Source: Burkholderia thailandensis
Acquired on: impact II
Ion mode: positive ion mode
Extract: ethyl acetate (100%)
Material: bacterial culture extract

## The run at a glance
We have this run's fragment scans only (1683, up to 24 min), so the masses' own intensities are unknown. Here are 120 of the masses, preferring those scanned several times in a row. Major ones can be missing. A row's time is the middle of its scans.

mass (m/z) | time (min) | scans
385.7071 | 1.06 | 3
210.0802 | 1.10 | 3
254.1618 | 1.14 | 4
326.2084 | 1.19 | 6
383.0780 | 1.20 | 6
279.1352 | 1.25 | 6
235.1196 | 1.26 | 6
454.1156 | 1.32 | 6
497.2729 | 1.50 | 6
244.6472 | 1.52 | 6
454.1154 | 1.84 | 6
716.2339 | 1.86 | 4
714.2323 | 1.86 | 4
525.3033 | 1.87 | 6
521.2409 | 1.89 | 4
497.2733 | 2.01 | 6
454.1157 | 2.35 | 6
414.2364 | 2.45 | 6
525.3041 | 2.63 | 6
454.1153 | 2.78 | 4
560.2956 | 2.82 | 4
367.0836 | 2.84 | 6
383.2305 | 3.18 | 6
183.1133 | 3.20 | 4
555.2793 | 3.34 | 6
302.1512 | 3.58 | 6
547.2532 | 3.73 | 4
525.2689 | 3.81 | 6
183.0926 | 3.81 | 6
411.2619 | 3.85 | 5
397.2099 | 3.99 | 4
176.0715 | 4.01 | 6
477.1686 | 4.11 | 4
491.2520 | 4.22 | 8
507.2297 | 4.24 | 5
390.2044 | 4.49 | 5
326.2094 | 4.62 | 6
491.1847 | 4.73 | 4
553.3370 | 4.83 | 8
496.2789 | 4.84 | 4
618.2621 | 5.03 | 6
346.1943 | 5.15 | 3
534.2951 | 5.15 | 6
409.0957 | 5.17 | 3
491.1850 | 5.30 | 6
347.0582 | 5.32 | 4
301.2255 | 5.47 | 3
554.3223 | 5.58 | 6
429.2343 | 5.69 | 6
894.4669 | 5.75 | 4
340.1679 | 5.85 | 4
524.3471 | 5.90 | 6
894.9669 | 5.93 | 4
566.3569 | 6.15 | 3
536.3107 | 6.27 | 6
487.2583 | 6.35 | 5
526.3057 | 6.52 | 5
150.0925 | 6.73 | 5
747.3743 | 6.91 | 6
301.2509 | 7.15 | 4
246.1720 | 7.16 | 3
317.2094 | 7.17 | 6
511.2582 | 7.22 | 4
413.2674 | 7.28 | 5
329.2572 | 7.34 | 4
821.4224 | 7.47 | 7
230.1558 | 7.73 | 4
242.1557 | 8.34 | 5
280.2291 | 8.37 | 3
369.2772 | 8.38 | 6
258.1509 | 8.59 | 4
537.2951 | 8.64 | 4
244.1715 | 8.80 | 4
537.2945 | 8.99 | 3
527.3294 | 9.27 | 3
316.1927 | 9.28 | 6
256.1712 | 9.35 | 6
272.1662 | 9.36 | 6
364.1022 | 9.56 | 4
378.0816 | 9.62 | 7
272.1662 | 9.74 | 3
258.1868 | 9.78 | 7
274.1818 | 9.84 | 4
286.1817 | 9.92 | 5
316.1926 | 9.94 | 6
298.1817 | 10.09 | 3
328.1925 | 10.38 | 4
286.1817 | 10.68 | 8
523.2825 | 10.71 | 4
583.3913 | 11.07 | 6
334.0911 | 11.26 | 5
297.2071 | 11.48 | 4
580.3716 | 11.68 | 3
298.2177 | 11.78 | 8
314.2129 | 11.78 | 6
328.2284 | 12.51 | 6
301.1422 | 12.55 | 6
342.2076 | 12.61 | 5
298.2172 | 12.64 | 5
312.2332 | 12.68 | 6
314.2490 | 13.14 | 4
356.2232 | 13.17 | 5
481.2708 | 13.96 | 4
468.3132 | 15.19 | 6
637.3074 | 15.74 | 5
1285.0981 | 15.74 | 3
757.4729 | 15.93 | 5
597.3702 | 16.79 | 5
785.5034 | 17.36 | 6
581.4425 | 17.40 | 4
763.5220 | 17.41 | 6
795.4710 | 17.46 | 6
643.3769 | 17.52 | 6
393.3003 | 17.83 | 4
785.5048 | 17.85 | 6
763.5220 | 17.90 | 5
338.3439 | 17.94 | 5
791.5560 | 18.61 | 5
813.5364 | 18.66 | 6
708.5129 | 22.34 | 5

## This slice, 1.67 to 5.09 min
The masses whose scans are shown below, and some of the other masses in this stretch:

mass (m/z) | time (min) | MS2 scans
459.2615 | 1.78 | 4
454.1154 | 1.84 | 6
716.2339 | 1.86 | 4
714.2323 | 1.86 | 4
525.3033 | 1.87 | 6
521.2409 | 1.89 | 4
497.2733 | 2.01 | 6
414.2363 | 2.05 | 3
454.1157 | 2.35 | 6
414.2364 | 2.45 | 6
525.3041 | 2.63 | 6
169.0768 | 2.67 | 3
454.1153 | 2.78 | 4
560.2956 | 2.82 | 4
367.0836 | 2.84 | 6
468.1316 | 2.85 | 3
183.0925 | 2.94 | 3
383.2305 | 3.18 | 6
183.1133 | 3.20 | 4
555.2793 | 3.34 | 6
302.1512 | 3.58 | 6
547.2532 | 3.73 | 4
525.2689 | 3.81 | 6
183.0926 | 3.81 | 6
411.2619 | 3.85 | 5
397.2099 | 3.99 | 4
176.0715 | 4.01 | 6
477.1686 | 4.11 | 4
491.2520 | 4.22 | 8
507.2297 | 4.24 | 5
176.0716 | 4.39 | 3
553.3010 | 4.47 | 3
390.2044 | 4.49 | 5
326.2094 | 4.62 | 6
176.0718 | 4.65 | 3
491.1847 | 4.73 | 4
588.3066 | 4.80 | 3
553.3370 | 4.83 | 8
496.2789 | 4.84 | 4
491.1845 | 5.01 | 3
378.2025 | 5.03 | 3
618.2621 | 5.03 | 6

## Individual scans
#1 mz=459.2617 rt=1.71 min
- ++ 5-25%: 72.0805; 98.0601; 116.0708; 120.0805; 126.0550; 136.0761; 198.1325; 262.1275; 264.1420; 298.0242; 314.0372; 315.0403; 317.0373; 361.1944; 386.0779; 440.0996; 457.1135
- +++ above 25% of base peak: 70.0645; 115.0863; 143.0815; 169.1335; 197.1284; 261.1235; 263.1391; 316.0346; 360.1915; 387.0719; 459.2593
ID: Likely formula C24H34N4O5 ([M+H]+, ion C24H35N4O5+). (p = 1.00).
Chance of each structure for C24H34N4O5 [M+H]+: CC(C)C(N)C(=O)N1CCCC1C(=O)N1CCCC1C(=O)NC(Cc1ccccc1)C(=O)O (in silico) 18%; other 82%
Annotated peaks: 459.2593 = C24H35N4O5+ precursor; 360.1915 = C19H26N3O4+; 263.1391 = C14H19N2O3+; 261.1235 = C14H17N2O3+; 197.1284 = C10H17N2O2+; 169.1335 = C9H17N2O+; 143.0815 = C6H11N2O2+; 136.0761 = C8H10NO+; 126.0550 = C6H8NO2+; 120.0805 = C8H10N+; 116.0708 = C5H10NO2+; 115.0863 = C5H11N2O+; 98.0601 = C5H8NO+; 72.0805 = C4H10N+; 70.0645 = C4H8N+

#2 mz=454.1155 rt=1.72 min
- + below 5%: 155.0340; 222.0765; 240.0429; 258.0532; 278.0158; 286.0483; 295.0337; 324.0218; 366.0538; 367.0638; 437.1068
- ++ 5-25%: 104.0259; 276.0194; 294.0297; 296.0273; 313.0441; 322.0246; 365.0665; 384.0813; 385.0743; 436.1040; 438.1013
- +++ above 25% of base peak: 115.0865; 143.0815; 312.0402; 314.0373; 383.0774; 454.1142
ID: Ion formula C17H26Cl2N3O7+; adduct and structure open. (p = 0.99).
Annotated peaks: 454.1142 = C17H26Cl2N3O7+ precursor; 436.1040 = C17H24Cl2N3O6+; 383.0774 = C14H21Cl2N2O6+; 365.0665 = C14H19Cl2N2O5+; 322.0246 = C12H14Cl2NO5+; 314.0373 = C14H14Cl2NO3+; 312.0402 = C11H16Cl2NO5+; 296.0273 = C8H11ClN3O7+; 294.0297 = C11H14Cl2NO4+; 276.0194 = C11H12Cl2NO3+; 143.0815 = C6H11N2O2+; 115.0865 = C5H11N2O+; 104.0259 = C4H7ClN+

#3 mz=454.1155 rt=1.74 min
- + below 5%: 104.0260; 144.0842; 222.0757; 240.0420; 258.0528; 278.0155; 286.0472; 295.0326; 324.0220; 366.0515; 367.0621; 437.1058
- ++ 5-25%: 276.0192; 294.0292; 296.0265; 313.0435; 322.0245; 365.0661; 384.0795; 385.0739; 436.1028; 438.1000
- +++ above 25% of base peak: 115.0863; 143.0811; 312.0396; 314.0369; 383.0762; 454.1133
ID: Ion formula C17H26Cl2N3O7+; adduct and structure open. (p = 0.99).
Annotated peaks: 454.1133 = C17H26Cl2N3O7+ precursor; 436.1028 = C17H24Cl2N3O6+; 383.0762 = C14H21Cl2N2O6+; 365.0661 = C14H19Cl2N2O5+; 322.0245 = C12H14Cl2NO5+; 314.0369 = C14H14Cl2NO3+; 312.0396 = C11H16Cl2NO5+; 294.0292 = C11H14Cl2NO4+; 276.0192 = C11H12Cl2NO3+; 143.0811 = C6H11N2O2+; 115.0863 = C5H11N2O+; 104.0260 = C4H7ClN+

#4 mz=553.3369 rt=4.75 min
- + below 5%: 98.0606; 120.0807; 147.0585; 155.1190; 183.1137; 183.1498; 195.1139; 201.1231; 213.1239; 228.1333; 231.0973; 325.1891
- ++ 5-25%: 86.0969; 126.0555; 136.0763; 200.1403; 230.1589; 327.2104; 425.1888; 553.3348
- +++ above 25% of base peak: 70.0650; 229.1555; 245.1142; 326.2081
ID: [M+H]+ of C26H44N6O7; a weak lead is CCC(C)C(NC(=O)C(N)CC(N)=O)C(=O)N1CCCC1C(=O)N1CCCC1C(=O)NC(CC(C)C)C(=O)O or something close to it. (p = 0.53). Class: Polypeptides.
Chance of each structure for C26H44N6O7 [M+H]+: CCC(C)C(NC(=O)C(N)CC(N)=O)C(=O)N1CCCC1C(=O)N1CCCC1C(=O)NC(CC(C)C)C(=O)O 24%; CCC(C)C(NC(=O)C1CCCN1C(=O)C1CCCN1C(=O)C(NC(=O)C(N)CC(N)=O)C(C)CC)C(=O)O (in silico) 5%; other 71%
Annotated peaks: 553.3348 = C26H45N6O7+ precursor; 326.2081 = C16H28N3O4+; 231.0973 = C9H15N2O5+; 229.1555 = C11H21N2O3+; 213.1239 = C10H17N2O3+; 200.1403 = C9H18N3O2+; 136.0763 = C8H10NO+; 126.0555 = C6H8NO2+; 86.0969 = C5H12N+; 70.0650 = C4H8N+

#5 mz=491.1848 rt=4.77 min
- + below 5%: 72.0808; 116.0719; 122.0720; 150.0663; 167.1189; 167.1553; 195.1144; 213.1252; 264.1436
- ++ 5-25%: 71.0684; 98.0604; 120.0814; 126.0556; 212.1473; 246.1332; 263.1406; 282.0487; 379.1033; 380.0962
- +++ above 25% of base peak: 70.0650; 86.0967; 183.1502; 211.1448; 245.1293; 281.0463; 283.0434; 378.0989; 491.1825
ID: By mass alone: 120.0814 C8H10N+, 86.0967 C5H12N+, 70.0650 C4H8N+.

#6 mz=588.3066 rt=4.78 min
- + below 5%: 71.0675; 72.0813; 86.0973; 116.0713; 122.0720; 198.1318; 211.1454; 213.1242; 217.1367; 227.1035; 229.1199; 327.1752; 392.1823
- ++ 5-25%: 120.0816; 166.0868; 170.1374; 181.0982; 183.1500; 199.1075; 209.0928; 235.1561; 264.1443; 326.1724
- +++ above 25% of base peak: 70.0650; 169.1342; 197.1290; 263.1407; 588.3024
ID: [M+H]+ of C29H41N5O8; a weak lead is CC(C)C(NC(=O)C1CCCN1)C(=O)NC(CCC(=O)O)C(=O)N1CCCC1C(=O)NC(Cc1ccccc1)C(=O)O or something close to it. (p = 0.51).
Annotated peaks: 588.3024 = C29H42N5O8+ precursor; 392.1823 = C19H26N3O6+; 326.1724 = C15H24N3O5+; 263.1407 = C14H19N2O3+; 227.1035 = C10H15N2O4+; 211.1454 = C11H19N2O2+; 209.0928 = C10H13N2O3+; 199.1075 = C9H15N2O3+; 197.1290 = C10H17N2O2+; 183.1500 = C10H19N2O+; 181.0982 = C9H13N2O2+; 169.1342 = C9H17N2O+; 166.0868 = C9H12NO2+; 122.0720 = C6H8N3+; 120.0816 = C8H10N+; 116.0713 = C5H10NO2+; 70.0650 = C4H8N+

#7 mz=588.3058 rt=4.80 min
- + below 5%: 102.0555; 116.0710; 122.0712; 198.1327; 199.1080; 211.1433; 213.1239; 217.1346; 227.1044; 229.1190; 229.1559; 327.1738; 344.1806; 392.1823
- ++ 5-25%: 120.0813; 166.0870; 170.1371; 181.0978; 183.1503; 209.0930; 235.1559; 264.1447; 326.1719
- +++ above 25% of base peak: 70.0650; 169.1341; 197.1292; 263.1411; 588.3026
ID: [M+H]+ of C29H41N5O8; a weak lead is CC(C)C(NC(=O)C1CCCN1)C(=O)NC(CCC(=O)O)C(=O)N1CCCC1C(=O)NC(Cc1ccccc1)C(=O)O or something close to it. (p = 0.51).
Annotated peaks: 588.3026 = C29H42N5O8+ precursor; 392.1823 = C19H26N3O6+; 326.1719 = C15H24N3O5+; 263.1411 = C14H19N2O3+; 229.1190 = C10H17N2O4+; 217.1346 = C13H17N2O+; 213.1239 = C10H17N2O3+; 209.0930 = C10H13N2O3+; 199.1080 = C9H15N2O3+; 197.1292 = C10H17N2O2+; 183.1503 = C10H19N2O+; 181.0978 = C9H13N2O2+; 169.1341 = C9H17N2O+; 166.0870 = C9H12NO2+; 122.0712 = C6H8N3+; 120.0813 = C8H10N+; 116.0710 = C5H10NO2+; 70.0650 = C4H8N+

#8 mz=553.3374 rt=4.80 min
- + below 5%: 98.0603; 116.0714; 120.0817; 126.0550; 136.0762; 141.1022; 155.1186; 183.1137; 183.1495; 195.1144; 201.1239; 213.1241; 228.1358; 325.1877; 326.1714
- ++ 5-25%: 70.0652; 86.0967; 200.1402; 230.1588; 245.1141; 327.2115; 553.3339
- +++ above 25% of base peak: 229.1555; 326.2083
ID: [M+H]+ of C26H44N6O7; a weak lead is CCC(C)C(NC(=O)C(N)CC(N)=O)C(=O)N1CCCC1C(=O)N1CCCC1C(=O)NC(CC(C)C)C(=O)O or something close to it. (p = 0.52).
Chance of each structure for C26H44N6O7 [M+H]+: CCC(C)C(NC(=O)C(N)CC(N)=O)C(=O)N1CCCC1C(=O)N1CCCC1C(=O)NC(CC(C)C)C(=O)O 24%; CCC(C)C(NC(=O)C1CCCN1C(=O)C1CCCN1C(=O)C(NC(=O)C(N)CC(N)=O)C(C)CC)C(=O)O (in silico) 5%; other 71%
Annotated peaks: 553.3339 = C26H45N6O7+ precursor; 326.2083 = C16H28N3O4+; 229.1555 = C11H21N2O3+; 200.1402 = C9H18N3O2+; 86.0967 = C5H12N+; 70.0652 = C4H8N+

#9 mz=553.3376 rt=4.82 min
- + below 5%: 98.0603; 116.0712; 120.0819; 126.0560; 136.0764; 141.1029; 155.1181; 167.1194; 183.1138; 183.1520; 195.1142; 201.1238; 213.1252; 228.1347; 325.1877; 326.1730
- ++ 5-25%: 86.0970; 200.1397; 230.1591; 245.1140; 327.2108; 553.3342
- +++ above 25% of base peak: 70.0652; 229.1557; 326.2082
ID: [M+H]+ of C26H44N6O7; a weak lead is CCC(C)C(NC(=O)C(N)CC(N)=O)C(=O)N1CCCC1C(=O)N1CCCC1C(=O)NC(CC(C)C)C(=O)O or something close to it. (p = 0.53). Class: Polypeptides.
Annotated peaks: 553.3342 = C26H45N6O7+ precursor; 326.2082 = C16H28N3O4+; 229.1557 = C11H21N2O3+; 201.1238 = C9H17N2O3+; 200.1397 = C9H18N3O2+; 155.1181 = C8H15N2O+; 126.0560 = C6H8NO2+; 86.0970 = C5H12N+; 70.0652 = C4H8N+

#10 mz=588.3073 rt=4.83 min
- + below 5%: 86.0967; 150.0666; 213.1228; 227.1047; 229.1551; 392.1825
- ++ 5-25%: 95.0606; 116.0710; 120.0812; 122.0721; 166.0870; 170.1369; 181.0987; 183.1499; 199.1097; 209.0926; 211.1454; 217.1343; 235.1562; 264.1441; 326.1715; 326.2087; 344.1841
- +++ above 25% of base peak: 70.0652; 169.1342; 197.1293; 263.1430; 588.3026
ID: [M+H]+ of C29H41N5O8; a weak lead is CC(C)C(NC(=O)C1CCCN1)C(=O)NC(CCC(=O)O)C(=O)N1CCCC1C(=O)NC(Cc1ccccc1)C(=O)O or something close to it. (p = 0.51).
Annotated peaks: 588.3026 = C29H42N5O8+ precursor; 392.1825 = C19H26N3O6+; 326.2087 = C16H28N3O4+; 326.1715 = C15H24N3O5+; 263.1430 = C19H19O+; 229.1551 = C11H21N2O3+; 227.1047 = C10H15N2O4+; 217.1343 = C13H17N2O+; 213.1228 = C10H17N2O3+; 211.1454 = C11H19N2O2+; 209.0926 = C10H13N2O3+; 199.1097 = C9H15N2O3+; 197.1293 = C10H17N2O2+; 183.1499 = C10H19N2O+; 181.0987 = C9H13N2O2+; 169.1342 = C9H17N2O+; 166.0870 = C9H12NO2+; 150.0666 = C7H8N3O+; 122.0721 = C6H8N3+; 120.0812 = C8H10N+; 116.0710 = C5H10NO2+; 95.0606 = C5H7N2+; 86.0967 = C5H12N+; 70.0652 = C4H8N+

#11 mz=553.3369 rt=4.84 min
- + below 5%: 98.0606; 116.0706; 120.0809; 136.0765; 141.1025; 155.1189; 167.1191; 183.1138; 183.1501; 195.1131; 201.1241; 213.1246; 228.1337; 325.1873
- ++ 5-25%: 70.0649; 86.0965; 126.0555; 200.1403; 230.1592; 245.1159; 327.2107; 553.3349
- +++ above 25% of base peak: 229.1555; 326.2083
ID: [M+H]+ of C26H44N6O7; a weak lead is CCC(C)C(NC(=O)C(N)CC(N)=O)C(=O)N1CCCC1C(=O)N1CCCC1C(=O)NC(CC(C)C)C(=O)O or something close to it. (p = 0.53).
Annotated peaks: 553.3349 = C26H45N6O7+ precursor; 326.2083 = C16H28N3O4+; 229.1555 = C11H21N2O3+; 200.1403 = C9H18N3O2+; 126.0555 = C6H8NO2+; 86.0965 = C5H12N+; 70.0649 = C4H8N+

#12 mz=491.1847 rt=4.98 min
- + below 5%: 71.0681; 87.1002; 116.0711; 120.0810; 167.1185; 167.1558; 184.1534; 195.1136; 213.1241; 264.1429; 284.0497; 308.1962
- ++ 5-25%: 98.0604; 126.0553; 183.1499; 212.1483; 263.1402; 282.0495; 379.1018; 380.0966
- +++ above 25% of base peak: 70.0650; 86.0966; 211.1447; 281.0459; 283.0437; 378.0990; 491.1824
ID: By mass alone: 86.0966 C5H12N+, 70.0650 C4H8N+.

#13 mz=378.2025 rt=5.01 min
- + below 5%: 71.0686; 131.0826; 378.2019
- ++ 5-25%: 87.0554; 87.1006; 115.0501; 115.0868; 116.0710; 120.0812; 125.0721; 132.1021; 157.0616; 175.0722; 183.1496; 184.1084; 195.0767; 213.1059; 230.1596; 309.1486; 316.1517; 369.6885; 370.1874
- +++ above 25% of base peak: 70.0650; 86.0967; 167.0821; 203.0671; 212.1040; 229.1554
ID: Tentative composition C19H28N3O5+. This spectrum alone may not be enough to confirm it. (p = 0.67).
Chance of each structure for C19H27N3O5 [M+H]+: Tyr-Pro-Val, CC(C)C(NC(=O)C1CCCN1C(=O)C(N)Cc1ccc(O)cc1)C(=O)O 46%; other 54%
Annotated peaks: 378.2019 = C19H28N3O5+ precursor; 309.1486 = C18H19N3O2+•; 229.1554 = C11H21N2O3+; 212.1040 = C9H14N3O3+; 203.0671 = C7H11N2O5+; 195.0767 = C9H11N2O3+; 184.1084 = C8H14N3O2+; 183.1496 = C10H19N2O+; 175.0722 = C6H11N2O4+; 167.0821 = C8H11N2O2+; 157.0616 = C6H9N2O3+; 132.1021 = C6H14NO2+; 131.0826 = C5H11N2O2+; 125.0721 = C6H9N2O+; 120.0812 = C8H10N+; 116.0710 = C5H10NO2+; 115.0868 = C5H11N2O+; 115.0501 = C4H7N2O2+; 87.0554 = C3H7N2O+; 86.0967 = C5H12N+; 70.0650 = C4H8N+

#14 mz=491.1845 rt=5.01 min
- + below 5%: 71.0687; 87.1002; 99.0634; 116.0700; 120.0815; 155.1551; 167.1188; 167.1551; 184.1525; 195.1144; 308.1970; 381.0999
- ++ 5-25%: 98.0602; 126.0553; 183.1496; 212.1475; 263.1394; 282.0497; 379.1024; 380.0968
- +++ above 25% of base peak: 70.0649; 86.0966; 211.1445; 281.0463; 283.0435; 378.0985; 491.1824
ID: By mass alone: 86.0966 C5H12N+, 70.0649 C4H8N+.

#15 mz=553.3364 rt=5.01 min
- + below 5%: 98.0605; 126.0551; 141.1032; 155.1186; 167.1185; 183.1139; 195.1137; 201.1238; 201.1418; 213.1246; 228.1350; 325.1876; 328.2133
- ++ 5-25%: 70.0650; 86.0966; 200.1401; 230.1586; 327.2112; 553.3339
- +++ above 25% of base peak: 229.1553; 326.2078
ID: [M+H]+ of C26H44N6O7; a weak lead is CCC(C)C(NC(=O)C(N)CC(N)=O)C(=O)N1CCCC1C(=O)N1CCCC1C(=O)NC(CC(C)C)C(=O)O or something close to it. (p = 0.53). Class: Polypeptides.
Annotated peaks: 553.3339 = C26H45N6O7+ precursor; 326.2078 = C16H28N3O4+; 229.1553 = C11H21N2O3+; 200.1401 = C9H18N3O2+; 126.0551 = C6H8NO2+; 86.0966 = C5H12N+; 70.0650 = C4H8N+

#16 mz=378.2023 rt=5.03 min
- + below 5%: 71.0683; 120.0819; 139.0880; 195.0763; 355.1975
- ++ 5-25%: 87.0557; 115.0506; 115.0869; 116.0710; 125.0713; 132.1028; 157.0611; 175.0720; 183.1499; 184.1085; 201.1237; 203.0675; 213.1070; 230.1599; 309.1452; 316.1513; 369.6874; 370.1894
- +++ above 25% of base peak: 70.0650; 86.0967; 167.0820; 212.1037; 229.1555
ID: Tentative composition C19H28N3O5+. This spectrum alone may not be enough to confirm it. (p = 0.58).
Chance of each structure for C19H27N3O5 [M+H]+: Tyr-Pro-Val, CC(C)C(NC(=O)C1CCCN1C(=O)C(N)Cc1ccc(O)cc1)C(=O)O 40%; other 60%
Annotated peaks: 309.1452 = C15H21N2O5+; 229.1555 = C11H21N2O3+; 212.1037 = C9H14N3O3+; 203.0675 = C7H11N2O5+; 201.1237 = C9H17N2O3+; 195.0763 = C9H11N2O3+; 184.1085 = C8H14N3O2+; 183.1499 = C10H19N2O+; 175.0720 = C6H11N2O4+; 167.0820 = C8H11N2O2+; 157.0611 = C6H9N2O3+; 132.1028 = C6H14NO2+; 125.0713 = C6H9N2O+; 120.0819 = C8H10N+; 116.0710 = C5H10NO2+; 115.0869 = C5H11N2O+; 115.0506 = C4H7N2O2+; 87.0557 = C3H7N2O+; 86.0967 = C5H12N+; 70.0650 = C4H8N+

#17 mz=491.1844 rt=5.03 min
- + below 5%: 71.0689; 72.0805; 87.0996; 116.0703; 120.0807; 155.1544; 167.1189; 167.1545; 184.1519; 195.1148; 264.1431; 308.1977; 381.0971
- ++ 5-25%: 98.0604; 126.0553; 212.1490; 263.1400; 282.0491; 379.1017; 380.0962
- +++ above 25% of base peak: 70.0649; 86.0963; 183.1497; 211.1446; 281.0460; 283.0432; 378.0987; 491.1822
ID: By mass alone: 86.0963 C5H12N+, 70.0649 C4H8N+.

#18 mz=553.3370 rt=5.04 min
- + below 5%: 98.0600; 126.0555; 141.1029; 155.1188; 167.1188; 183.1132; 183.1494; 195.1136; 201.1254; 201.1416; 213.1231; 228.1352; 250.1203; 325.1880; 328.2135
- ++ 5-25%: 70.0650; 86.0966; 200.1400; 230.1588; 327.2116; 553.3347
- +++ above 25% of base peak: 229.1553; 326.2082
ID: [M+H]+ of C26H44N6O7; a weak lead is CCC(C)C(NC(=O)C(N)CC(N)=O)C(=O)N1CCCC1C(=O)N1CCCC1C(=O)NC(CC(C)C)C(=O)O or something close to it. (p = 0.53).
Annotated peaks: 553.3347 = C26H45N6O7+ precursor; 326.2082 = C16H28N3O4+; 229.1553 = C11H21N2O3+; 200.1400 = C9H18N3O2+; 126.0555 = C6H8NO2+; 86.0966 = C5H12N+; 70.0650 = C4H8N+

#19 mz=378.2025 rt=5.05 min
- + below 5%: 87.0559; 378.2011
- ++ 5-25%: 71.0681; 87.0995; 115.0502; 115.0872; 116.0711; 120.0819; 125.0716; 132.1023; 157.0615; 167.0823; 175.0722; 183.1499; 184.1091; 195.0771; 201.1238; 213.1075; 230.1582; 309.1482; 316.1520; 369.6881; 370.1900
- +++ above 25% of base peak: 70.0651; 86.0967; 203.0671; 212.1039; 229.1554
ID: Tentative composition C19H28N3O5+. This spectrum alone may not be enough to confirm it. (p = 0.70).
Chance of each structure for C19H27N3O5 [M+H]+: Tyr-Pro-Val, CC(C)C(NC(=O)C1CCCN1C(=O)C(N)Cc1ccc(O)cc1)C(=O)O 46%; other 54%
Annotated peaks: 378.2011 = C19H28N3O5+ precursor; 229.1554 = C11H21N2O3+; 212.1039 = C9H14N3O3+; 203.0671 = C7H11N2O5+; 201.1238 = C9H17N2O3+; 195.0771 = C9H11N2O3+; 184.1091 = C8H14N3O2+; 183.1499 = C10H19N2O+; 175.0722 = C6H11N2O4+; 167.0823 = C8H11N2O2+; 157.0615 = C6H9N2O3+; 132.1023 = C6H14NO2+; 125.0716 = C6H9N2O+; 120.0819 = C8H10N+; 116.0711 = C5H10NO2+; 115.0872 = C5H11N2O+; 115.0502 = C4H7N2O2+; 87.0559 = C3H7N2O+; 86.0967 = C5H12N+; 70.0651 = C4H8N+

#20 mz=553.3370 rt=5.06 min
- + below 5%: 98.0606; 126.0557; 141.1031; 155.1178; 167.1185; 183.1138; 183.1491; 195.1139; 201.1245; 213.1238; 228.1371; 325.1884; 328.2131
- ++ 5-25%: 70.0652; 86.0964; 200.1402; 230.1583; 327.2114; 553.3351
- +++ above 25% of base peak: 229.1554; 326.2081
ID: [M+H]+ of C26H44N6O7; a weak lead is CCC(C)C(NC(=O)C(N)CC(N)=O)C(=O)N1CCCC1C(=O)N1CCCC1C(=O)NC(CC(C)C)C(=O)O or something close to it. (p = 0.53).
Annotated peaks: 553.3351 = C26H45N6O7+ precursor; 326.2081 = C16H28N3O4+; 229.1554 = C11H21N2O3+; 200.1402 = C9H18N3O2+; 126.0557 = C6H8NO2+; 86.0964 = C5H12N+; 70.0652 = C4H8N+

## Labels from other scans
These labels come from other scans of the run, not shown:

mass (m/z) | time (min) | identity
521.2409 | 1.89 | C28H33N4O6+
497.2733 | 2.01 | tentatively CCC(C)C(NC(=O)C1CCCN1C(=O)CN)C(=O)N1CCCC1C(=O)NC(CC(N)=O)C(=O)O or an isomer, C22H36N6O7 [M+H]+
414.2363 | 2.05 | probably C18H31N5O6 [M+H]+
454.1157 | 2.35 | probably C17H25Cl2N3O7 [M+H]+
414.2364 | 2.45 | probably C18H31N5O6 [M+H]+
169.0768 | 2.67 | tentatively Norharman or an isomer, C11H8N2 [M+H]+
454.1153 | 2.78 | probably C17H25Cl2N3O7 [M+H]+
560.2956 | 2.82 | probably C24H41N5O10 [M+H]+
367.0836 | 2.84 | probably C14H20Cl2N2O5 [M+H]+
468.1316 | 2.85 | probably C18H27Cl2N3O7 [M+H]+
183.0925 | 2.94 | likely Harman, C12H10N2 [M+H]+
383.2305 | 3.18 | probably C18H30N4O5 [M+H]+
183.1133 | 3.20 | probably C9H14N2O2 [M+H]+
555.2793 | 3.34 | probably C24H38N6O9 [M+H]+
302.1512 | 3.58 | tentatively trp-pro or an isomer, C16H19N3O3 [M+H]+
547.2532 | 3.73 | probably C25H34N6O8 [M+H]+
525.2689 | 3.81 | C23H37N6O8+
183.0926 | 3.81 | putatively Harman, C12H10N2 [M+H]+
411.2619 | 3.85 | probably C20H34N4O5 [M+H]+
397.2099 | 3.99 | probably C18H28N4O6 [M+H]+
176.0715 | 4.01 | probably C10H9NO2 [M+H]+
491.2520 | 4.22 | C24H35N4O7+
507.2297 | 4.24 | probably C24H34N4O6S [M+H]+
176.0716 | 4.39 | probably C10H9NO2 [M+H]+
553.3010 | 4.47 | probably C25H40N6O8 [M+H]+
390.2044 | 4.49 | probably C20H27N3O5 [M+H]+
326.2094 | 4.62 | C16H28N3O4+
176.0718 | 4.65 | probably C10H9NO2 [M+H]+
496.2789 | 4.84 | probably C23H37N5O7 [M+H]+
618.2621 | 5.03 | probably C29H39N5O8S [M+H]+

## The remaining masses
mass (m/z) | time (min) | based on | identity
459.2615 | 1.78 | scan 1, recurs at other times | probably C24H34N4O5 [M+H]+ (perhaps background, or a peak's tail)
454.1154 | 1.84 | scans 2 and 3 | C17H26Cl2N3O7+
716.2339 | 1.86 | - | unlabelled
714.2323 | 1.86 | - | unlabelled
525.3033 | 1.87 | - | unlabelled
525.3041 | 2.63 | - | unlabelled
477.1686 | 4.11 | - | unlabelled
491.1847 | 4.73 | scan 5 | unlabelled
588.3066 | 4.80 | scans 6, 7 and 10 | tentatively CC(C)C(NC(=O)C1CCCN1)C(=O)NC(CCC(=O)O)C(=O)N1CCCC1C(=O)NC(Cc1ccccc1)C(=O)O or an isomer, C29H41N5O8 [M+H]+
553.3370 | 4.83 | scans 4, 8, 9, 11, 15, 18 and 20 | tentatively CCC(C)C(NC(=O)C(N)CC(N)=O)C(=O)N1CCCC1C(=O)N1CCCC1C(=O)NC(CC(C)C)C(=O)O or an isomer, C26H44N6O7 [M+H]+
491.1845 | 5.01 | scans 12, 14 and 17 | unlabelled
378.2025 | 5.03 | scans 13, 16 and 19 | tentatively C19H28N3O5+